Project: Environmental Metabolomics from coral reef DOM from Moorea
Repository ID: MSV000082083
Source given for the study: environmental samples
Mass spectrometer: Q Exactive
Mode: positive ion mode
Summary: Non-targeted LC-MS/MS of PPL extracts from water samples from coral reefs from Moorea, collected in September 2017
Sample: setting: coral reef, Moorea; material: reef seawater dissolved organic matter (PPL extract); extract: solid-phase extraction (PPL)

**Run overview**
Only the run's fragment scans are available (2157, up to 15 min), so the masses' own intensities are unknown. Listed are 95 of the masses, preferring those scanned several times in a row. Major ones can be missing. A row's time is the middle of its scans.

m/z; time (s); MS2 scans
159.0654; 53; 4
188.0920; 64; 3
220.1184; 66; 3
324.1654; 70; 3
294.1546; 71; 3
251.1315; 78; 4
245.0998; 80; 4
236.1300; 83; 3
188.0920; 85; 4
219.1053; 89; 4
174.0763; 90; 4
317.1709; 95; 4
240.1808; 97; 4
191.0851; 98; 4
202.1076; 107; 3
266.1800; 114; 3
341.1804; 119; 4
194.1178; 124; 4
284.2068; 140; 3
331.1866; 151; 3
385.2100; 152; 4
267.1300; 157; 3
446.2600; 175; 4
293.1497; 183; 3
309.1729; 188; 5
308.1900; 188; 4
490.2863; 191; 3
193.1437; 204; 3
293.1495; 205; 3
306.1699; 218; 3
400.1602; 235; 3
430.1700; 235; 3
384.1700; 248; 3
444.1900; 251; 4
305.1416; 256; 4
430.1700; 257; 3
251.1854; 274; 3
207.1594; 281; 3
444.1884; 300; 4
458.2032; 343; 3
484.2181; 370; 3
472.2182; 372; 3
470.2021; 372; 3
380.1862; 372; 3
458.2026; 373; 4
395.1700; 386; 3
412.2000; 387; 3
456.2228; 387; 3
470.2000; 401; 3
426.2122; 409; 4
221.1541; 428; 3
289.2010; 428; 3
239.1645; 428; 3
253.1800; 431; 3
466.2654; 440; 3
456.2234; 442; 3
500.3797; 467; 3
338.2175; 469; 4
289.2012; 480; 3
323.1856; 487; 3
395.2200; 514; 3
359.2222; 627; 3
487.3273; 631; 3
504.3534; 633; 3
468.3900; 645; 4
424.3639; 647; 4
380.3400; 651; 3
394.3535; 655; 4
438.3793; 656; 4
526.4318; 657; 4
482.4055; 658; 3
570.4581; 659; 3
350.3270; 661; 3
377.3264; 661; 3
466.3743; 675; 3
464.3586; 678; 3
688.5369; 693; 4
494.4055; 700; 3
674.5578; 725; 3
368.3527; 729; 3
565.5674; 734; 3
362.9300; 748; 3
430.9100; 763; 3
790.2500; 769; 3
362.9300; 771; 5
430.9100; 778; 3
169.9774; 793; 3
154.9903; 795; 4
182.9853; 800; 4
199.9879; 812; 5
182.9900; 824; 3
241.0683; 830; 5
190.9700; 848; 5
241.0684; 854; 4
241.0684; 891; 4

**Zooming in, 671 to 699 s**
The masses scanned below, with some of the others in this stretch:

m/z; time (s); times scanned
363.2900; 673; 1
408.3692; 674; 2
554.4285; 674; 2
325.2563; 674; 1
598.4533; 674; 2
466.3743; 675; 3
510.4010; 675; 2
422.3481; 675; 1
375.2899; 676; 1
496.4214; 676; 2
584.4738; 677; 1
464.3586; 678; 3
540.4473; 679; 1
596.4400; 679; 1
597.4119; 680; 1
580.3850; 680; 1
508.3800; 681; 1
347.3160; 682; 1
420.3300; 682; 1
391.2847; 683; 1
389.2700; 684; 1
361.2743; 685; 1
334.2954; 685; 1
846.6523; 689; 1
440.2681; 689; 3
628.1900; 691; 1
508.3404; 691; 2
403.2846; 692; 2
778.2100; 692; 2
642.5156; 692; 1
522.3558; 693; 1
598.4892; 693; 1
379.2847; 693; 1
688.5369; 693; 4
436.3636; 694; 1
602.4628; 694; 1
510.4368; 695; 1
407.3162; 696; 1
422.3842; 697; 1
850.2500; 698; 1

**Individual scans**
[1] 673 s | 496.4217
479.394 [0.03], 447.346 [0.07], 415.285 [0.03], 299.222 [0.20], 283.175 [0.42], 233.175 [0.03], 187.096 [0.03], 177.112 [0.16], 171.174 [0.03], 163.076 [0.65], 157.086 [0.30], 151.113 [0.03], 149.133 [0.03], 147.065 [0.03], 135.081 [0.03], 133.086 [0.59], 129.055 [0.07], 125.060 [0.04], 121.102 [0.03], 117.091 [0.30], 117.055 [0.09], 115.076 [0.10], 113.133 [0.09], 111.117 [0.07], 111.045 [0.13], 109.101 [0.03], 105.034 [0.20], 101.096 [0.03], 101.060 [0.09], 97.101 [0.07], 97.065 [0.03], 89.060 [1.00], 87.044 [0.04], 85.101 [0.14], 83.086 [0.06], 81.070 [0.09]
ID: Peaks explained: 283.175 C12H27O7+, 163.076 C10H11O2+, 157.086 C8H13O3+, 117.091 C6H13O2+. Best ion formula, uncertain: C26H58NO7+. (p = 0.57).
Candidates for C26H54O7 [M+NH4]+, with the chance of each: 3,6,9,12,15,18-Hexaoxadotriacontan-1-ol, CCCCCCCCCCCCCCOCCOCCOCCOCCOCCOCCO, p=38%; none of these, p=62%

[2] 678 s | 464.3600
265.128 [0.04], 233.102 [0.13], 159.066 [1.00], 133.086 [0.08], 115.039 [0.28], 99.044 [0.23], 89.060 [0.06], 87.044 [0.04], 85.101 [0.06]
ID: Likely formula C24H46O7 ([M+NH4]+, ion C24H50NO7+). (p = 0.77)

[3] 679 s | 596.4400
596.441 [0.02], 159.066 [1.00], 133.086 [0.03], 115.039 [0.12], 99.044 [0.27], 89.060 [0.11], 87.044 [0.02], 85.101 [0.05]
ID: Assigned ions: 159.066 C7H11O4+, 115.039 C5H7O3+, 99.044 C5H7O2+. Likely formula C30H58O10 ([M+NH4]+, ion C30H62NO10+). (p = 0.98).
Candidates for C30H58O10 [M+NH4]+, with the chance of each: CCCCCCCCCCCCCOCCOCCOCCOCCOCCOCCOC(=O)CCC(=O)OC (in silico), p=17%; none of these, p=83%

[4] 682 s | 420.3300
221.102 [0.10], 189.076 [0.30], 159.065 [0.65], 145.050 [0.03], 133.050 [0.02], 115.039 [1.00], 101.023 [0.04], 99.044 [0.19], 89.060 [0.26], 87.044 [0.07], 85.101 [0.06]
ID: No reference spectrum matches. No confident formula. Fragments with one fitting formula: 159.065 C7H11O4+, 115.039 C5H7O3+, 99.044 C5H7O2+, 89.060 C4H9O2+, 87.044 C4H7O2+.

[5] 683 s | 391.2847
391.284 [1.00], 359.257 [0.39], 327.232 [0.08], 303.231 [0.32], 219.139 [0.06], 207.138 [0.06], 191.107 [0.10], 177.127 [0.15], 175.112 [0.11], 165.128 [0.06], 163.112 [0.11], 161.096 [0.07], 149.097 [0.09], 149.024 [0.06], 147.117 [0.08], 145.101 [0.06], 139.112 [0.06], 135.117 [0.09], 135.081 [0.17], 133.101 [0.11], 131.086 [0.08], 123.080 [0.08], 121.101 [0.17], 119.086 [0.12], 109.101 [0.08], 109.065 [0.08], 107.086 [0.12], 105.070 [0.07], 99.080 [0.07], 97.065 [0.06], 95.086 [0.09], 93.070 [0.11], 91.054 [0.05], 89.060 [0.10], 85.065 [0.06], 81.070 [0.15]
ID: The ion is C24H39O4+. (p = 1.00)

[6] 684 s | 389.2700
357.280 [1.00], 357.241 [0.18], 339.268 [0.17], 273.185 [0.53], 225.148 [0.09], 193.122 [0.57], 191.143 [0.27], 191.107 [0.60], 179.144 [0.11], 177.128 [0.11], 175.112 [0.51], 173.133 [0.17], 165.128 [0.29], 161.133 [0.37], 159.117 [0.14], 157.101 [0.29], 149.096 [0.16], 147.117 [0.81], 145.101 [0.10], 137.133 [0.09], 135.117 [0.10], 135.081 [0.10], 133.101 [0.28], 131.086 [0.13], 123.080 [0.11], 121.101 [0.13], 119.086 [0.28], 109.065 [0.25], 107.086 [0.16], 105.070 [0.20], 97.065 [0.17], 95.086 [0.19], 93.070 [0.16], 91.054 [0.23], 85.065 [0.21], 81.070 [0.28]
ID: The ion is C24H37O4+. A better scan would help confirm this. (p = 0.94)

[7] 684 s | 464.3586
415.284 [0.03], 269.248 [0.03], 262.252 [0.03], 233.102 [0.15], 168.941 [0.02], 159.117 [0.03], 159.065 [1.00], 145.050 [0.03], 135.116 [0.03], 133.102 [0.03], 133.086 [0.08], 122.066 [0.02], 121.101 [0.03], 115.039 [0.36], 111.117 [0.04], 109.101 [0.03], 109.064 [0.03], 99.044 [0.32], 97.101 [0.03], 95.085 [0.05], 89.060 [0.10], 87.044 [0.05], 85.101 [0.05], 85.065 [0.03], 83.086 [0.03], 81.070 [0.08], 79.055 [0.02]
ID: Likely formula C24H46O7 ([M+NH4]+, ion C24H50NO7+). (p = 0.75)

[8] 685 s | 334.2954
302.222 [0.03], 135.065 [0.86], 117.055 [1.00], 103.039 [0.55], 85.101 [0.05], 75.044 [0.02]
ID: Assigned product ions: 135.065 C5H11O4+, 117.055 C5H9O3+, 103.039 C4H7O3+. The ion is C18H40NO4+. (p = 1.00)

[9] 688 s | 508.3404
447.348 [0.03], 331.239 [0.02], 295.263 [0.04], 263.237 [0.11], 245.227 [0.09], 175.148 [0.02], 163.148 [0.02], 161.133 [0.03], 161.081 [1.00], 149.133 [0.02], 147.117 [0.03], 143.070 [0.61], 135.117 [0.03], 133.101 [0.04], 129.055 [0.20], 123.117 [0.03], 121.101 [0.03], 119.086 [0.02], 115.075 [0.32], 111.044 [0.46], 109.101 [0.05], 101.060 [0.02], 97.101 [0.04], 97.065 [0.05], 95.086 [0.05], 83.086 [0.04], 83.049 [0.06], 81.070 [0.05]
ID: Best ion formula, uncertain: C27H51KNO5+. Another ion of the same compound would help confirm this. (p = 0.61)

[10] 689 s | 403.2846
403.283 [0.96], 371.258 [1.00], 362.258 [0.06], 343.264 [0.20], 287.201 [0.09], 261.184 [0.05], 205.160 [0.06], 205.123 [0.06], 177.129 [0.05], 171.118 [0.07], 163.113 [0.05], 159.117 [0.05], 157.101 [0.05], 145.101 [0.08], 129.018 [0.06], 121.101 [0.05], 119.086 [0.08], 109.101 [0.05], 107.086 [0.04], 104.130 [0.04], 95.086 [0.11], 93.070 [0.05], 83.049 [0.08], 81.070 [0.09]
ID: Best ion formula, uncertain: C25H39O4+. (p = 0.89).
Candidates for C25H38O4 [M+H]+, with the chance of each: 5beta-Cholanic acid 3,7-dione methyl ester, COC(=O)CCC(C)C1CCC2C3C(=O)CC4CC(=O)CCC4(C)C3CCC12C, p=37%; COC(=O)CCC(C)C1CCC2C3CCC4CC(=O)CCC4(C)C3CC(=O)C12C, p=13%; COC(=O)CCC(C)C1CCC2C3CCC4CC(=O)C5OC5C4(C)C3CCC12C, p=6%; CC=C1C(=O)C2C(CCC3(C)C(C(C)C(=O)OC)CCC23)C2(C)CCC(O)CC12, p=5%; COC(=O)CCC(C)C1CCC2C3C(=O)CC4CCCCC4(C)C3CC(=O)C12C, p=4%; none of these, p=35%

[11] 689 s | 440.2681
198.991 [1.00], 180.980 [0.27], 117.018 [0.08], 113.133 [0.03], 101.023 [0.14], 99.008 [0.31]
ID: Fragments: 198.991 C4H7O7S+, 180.980 C4H5O6S+, 117.018 C4H5O4+, 101.023 C4H5O3+, 99.008 C4H3O3+. Formula C20H38O7S, ion [M+NH4]+. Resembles Docusate (CCCCC(CC)COC(=O)CC(C(=O)OCC(CC)CCCC)S(=O)(=O)O) but not peak for peak; possibly an isomer.

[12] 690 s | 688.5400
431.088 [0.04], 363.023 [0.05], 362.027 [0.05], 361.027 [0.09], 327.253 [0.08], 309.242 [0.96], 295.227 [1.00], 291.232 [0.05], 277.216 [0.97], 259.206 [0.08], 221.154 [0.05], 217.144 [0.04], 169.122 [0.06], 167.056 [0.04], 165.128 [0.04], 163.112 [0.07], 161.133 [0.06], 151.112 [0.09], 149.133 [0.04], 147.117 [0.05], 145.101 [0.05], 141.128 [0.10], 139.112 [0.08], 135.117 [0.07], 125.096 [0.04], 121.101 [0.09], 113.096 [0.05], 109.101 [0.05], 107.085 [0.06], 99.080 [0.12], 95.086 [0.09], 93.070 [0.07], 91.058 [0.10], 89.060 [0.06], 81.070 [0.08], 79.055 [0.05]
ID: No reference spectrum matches. No confident formula. Fragments with one fitting formula: 151.112 C10H15O+, 141.128 C9H17O+, 121.101 C9H13+, 99.080 C6H11O+, 95.086 C7H11+.

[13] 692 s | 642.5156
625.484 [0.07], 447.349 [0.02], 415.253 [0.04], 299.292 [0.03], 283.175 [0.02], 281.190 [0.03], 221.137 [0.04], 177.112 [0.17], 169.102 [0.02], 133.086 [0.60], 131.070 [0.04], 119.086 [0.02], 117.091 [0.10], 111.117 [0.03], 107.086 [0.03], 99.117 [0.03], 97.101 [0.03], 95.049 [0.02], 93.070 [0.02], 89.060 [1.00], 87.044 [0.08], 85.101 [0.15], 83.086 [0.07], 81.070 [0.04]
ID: [M+NH4]+ of C33H68O10; a weak lead is CCCCCCCCCCCCCCCOCCOCCOCCOCCOCCOCCOCCOCCOCCO or something close to it. (p = 0.51) Class: Organooxygen compounds.

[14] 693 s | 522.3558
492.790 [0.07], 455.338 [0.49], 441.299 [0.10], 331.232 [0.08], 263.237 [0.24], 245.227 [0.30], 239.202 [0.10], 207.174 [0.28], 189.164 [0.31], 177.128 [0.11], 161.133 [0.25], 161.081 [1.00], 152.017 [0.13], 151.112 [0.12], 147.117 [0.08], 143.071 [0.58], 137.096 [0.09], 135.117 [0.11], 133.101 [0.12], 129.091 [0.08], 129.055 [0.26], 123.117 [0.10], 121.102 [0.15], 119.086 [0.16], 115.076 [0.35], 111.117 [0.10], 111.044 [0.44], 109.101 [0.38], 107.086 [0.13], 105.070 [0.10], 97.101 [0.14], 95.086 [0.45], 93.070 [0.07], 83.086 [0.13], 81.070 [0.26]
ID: Best ion formula, uncertain: C28H53KNO5+. Another ion of the same compound would help confirm this. (p = 0.53)

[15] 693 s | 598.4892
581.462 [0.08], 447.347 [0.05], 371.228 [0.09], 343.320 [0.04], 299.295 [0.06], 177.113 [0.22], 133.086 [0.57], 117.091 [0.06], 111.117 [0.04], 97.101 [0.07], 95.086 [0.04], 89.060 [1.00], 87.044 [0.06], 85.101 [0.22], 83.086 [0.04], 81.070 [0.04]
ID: [M+NH4]+ of C31H64O9; a weak lead is CCCCCCCCCCCCCCCOCCOCCOCCOCCOCCOCCOCCOCCO or something close to it. (p = 0.68) Class: Organooxygen compounds.

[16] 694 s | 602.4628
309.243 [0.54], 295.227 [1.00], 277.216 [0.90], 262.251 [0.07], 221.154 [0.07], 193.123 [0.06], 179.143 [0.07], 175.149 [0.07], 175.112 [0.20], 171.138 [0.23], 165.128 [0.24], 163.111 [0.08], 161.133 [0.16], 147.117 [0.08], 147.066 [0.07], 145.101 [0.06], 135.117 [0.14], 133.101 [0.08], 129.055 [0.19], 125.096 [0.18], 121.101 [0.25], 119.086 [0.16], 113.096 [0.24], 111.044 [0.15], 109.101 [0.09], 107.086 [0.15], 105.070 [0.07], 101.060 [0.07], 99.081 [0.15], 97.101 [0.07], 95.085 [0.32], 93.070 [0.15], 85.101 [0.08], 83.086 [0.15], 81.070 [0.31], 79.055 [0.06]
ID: Best ion formula, uncertain: C33H64NO8+. (p = 0.75)

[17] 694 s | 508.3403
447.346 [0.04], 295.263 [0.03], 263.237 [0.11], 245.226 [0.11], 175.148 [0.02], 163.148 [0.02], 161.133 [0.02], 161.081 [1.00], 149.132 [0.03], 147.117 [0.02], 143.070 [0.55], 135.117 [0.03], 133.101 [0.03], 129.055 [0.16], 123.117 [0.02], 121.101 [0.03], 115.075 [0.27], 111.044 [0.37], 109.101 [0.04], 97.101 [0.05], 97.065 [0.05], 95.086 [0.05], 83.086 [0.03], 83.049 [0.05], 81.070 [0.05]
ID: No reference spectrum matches. Formula candidates: C25H51NO7P+ 0.68. The first would be C25H50NO7P as [M+H]+. Fragments with one fitting formula: 161.081 C7H13O4+, 143.070 C7H11O3+, 129.055 C6H9O3+, 115.075 C6H11O2+, 111.044 C6H7O2+.

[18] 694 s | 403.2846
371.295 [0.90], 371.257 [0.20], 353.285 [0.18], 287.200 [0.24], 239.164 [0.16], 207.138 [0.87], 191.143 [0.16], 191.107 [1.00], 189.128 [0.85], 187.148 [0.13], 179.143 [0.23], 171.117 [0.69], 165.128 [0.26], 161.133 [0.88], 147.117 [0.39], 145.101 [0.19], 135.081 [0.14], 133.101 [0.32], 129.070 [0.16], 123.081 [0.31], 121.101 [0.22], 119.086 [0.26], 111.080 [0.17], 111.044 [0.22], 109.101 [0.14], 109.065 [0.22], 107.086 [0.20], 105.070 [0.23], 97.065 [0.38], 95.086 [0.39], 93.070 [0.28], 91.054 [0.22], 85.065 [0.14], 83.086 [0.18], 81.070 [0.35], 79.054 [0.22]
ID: Assigned ions: 207.138 C13H19O2+, 191.107 C12H15O2+, 189.128 C13H17O+, 171.117 C13H15+, 161.133 C12H17+, 95.086 C7H11+. The ion is C25H39O4+. (p = 0.93)

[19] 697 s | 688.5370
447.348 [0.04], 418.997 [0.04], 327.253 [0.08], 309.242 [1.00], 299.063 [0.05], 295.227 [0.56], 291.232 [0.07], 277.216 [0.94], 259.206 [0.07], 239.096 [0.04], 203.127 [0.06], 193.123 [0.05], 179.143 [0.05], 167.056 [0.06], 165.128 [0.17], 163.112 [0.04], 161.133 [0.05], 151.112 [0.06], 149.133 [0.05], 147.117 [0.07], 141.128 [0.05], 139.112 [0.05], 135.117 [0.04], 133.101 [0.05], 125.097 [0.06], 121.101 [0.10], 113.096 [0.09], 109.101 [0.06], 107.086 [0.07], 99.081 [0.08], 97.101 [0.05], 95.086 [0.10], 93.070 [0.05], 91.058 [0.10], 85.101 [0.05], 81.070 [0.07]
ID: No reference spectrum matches. Formula candidates: C38H74NO9+ 0.84. The first would be C38H73NO9 as [M+H]+. Fragments with one fitting formula: 165.128 C11H17O+, 121.101 C9H13+, 113.096 C7H13O+, 99.081 C6H11O+, 95.086 C7H11+.

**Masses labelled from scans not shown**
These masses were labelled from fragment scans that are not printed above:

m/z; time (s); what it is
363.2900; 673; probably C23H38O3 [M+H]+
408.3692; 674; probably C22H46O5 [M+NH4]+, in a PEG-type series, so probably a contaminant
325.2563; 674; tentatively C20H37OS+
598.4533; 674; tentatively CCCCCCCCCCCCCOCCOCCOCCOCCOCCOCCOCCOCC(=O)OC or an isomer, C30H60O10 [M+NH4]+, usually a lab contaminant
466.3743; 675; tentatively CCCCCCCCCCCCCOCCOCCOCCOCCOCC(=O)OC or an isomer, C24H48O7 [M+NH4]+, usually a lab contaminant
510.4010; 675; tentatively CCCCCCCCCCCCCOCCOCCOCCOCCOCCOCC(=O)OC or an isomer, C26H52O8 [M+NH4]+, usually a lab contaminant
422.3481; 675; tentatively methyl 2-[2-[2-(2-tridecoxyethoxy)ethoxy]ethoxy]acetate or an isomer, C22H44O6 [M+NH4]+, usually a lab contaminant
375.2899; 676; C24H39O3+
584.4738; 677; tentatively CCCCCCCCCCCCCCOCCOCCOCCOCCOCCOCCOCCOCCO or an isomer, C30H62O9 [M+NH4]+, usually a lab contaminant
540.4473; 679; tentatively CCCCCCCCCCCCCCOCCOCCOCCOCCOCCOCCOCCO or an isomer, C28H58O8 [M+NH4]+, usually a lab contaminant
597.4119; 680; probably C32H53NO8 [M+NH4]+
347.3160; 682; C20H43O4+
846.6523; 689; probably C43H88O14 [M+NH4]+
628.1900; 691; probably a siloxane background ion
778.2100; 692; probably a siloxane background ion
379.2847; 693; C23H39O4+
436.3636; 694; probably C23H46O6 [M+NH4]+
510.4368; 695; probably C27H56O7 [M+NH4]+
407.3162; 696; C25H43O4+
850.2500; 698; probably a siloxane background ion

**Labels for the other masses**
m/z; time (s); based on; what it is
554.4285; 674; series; probably an ethoxylated polymer, in a series with steps of C2H4O
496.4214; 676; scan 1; tentatively C26H58NO7+, in a PEG-type series, so probably a contaminant
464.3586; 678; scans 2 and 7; probably C24H46O7 [M+NH4]+
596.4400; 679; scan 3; probably C30H58O10 [M+NH4]+
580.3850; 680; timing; probably [M+H]+ of the molecule that gives 597.4119 (C32H53NO8)
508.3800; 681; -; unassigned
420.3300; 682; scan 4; unassigned
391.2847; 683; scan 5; C24H39O4+
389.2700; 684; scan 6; probably C24H37O4+
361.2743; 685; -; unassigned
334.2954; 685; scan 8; C18H40NO4+, in a PEG-type series, so probably a contaminant
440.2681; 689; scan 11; tentatively Docusate or an isomer, C20H38O7S [M+NH4]+, usually a lab contaminant
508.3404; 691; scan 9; tentatively C27H51KNO5+
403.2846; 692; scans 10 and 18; tentatively C25H39O4+
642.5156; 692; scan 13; tentatively CCCCCCCCCCCCCCCOCCOCCOCCOCCOCCOCCOCCOCCOCCO or an isomer, C33H68O10 [M+NH4]+, usually a lab contaminant
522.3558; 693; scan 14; tentatively C28H53KNO5+
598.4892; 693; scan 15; tentatively CCCCCCCCCCCCCCCOCCOCCOCCOCCOCCOCCOCCOCCO or an isomer, C31H64O9 [M+NH4]+, usually a lab contaminant
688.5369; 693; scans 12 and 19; unassigned
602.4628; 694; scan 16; tentatively C33H64NO8+
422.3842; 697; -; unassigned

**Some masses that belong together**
- At 680 s, 2 masses probably come from one molecule, C32H53NO8: 597.4119 [M+NH4]+ and 580.3850 [M+H]+.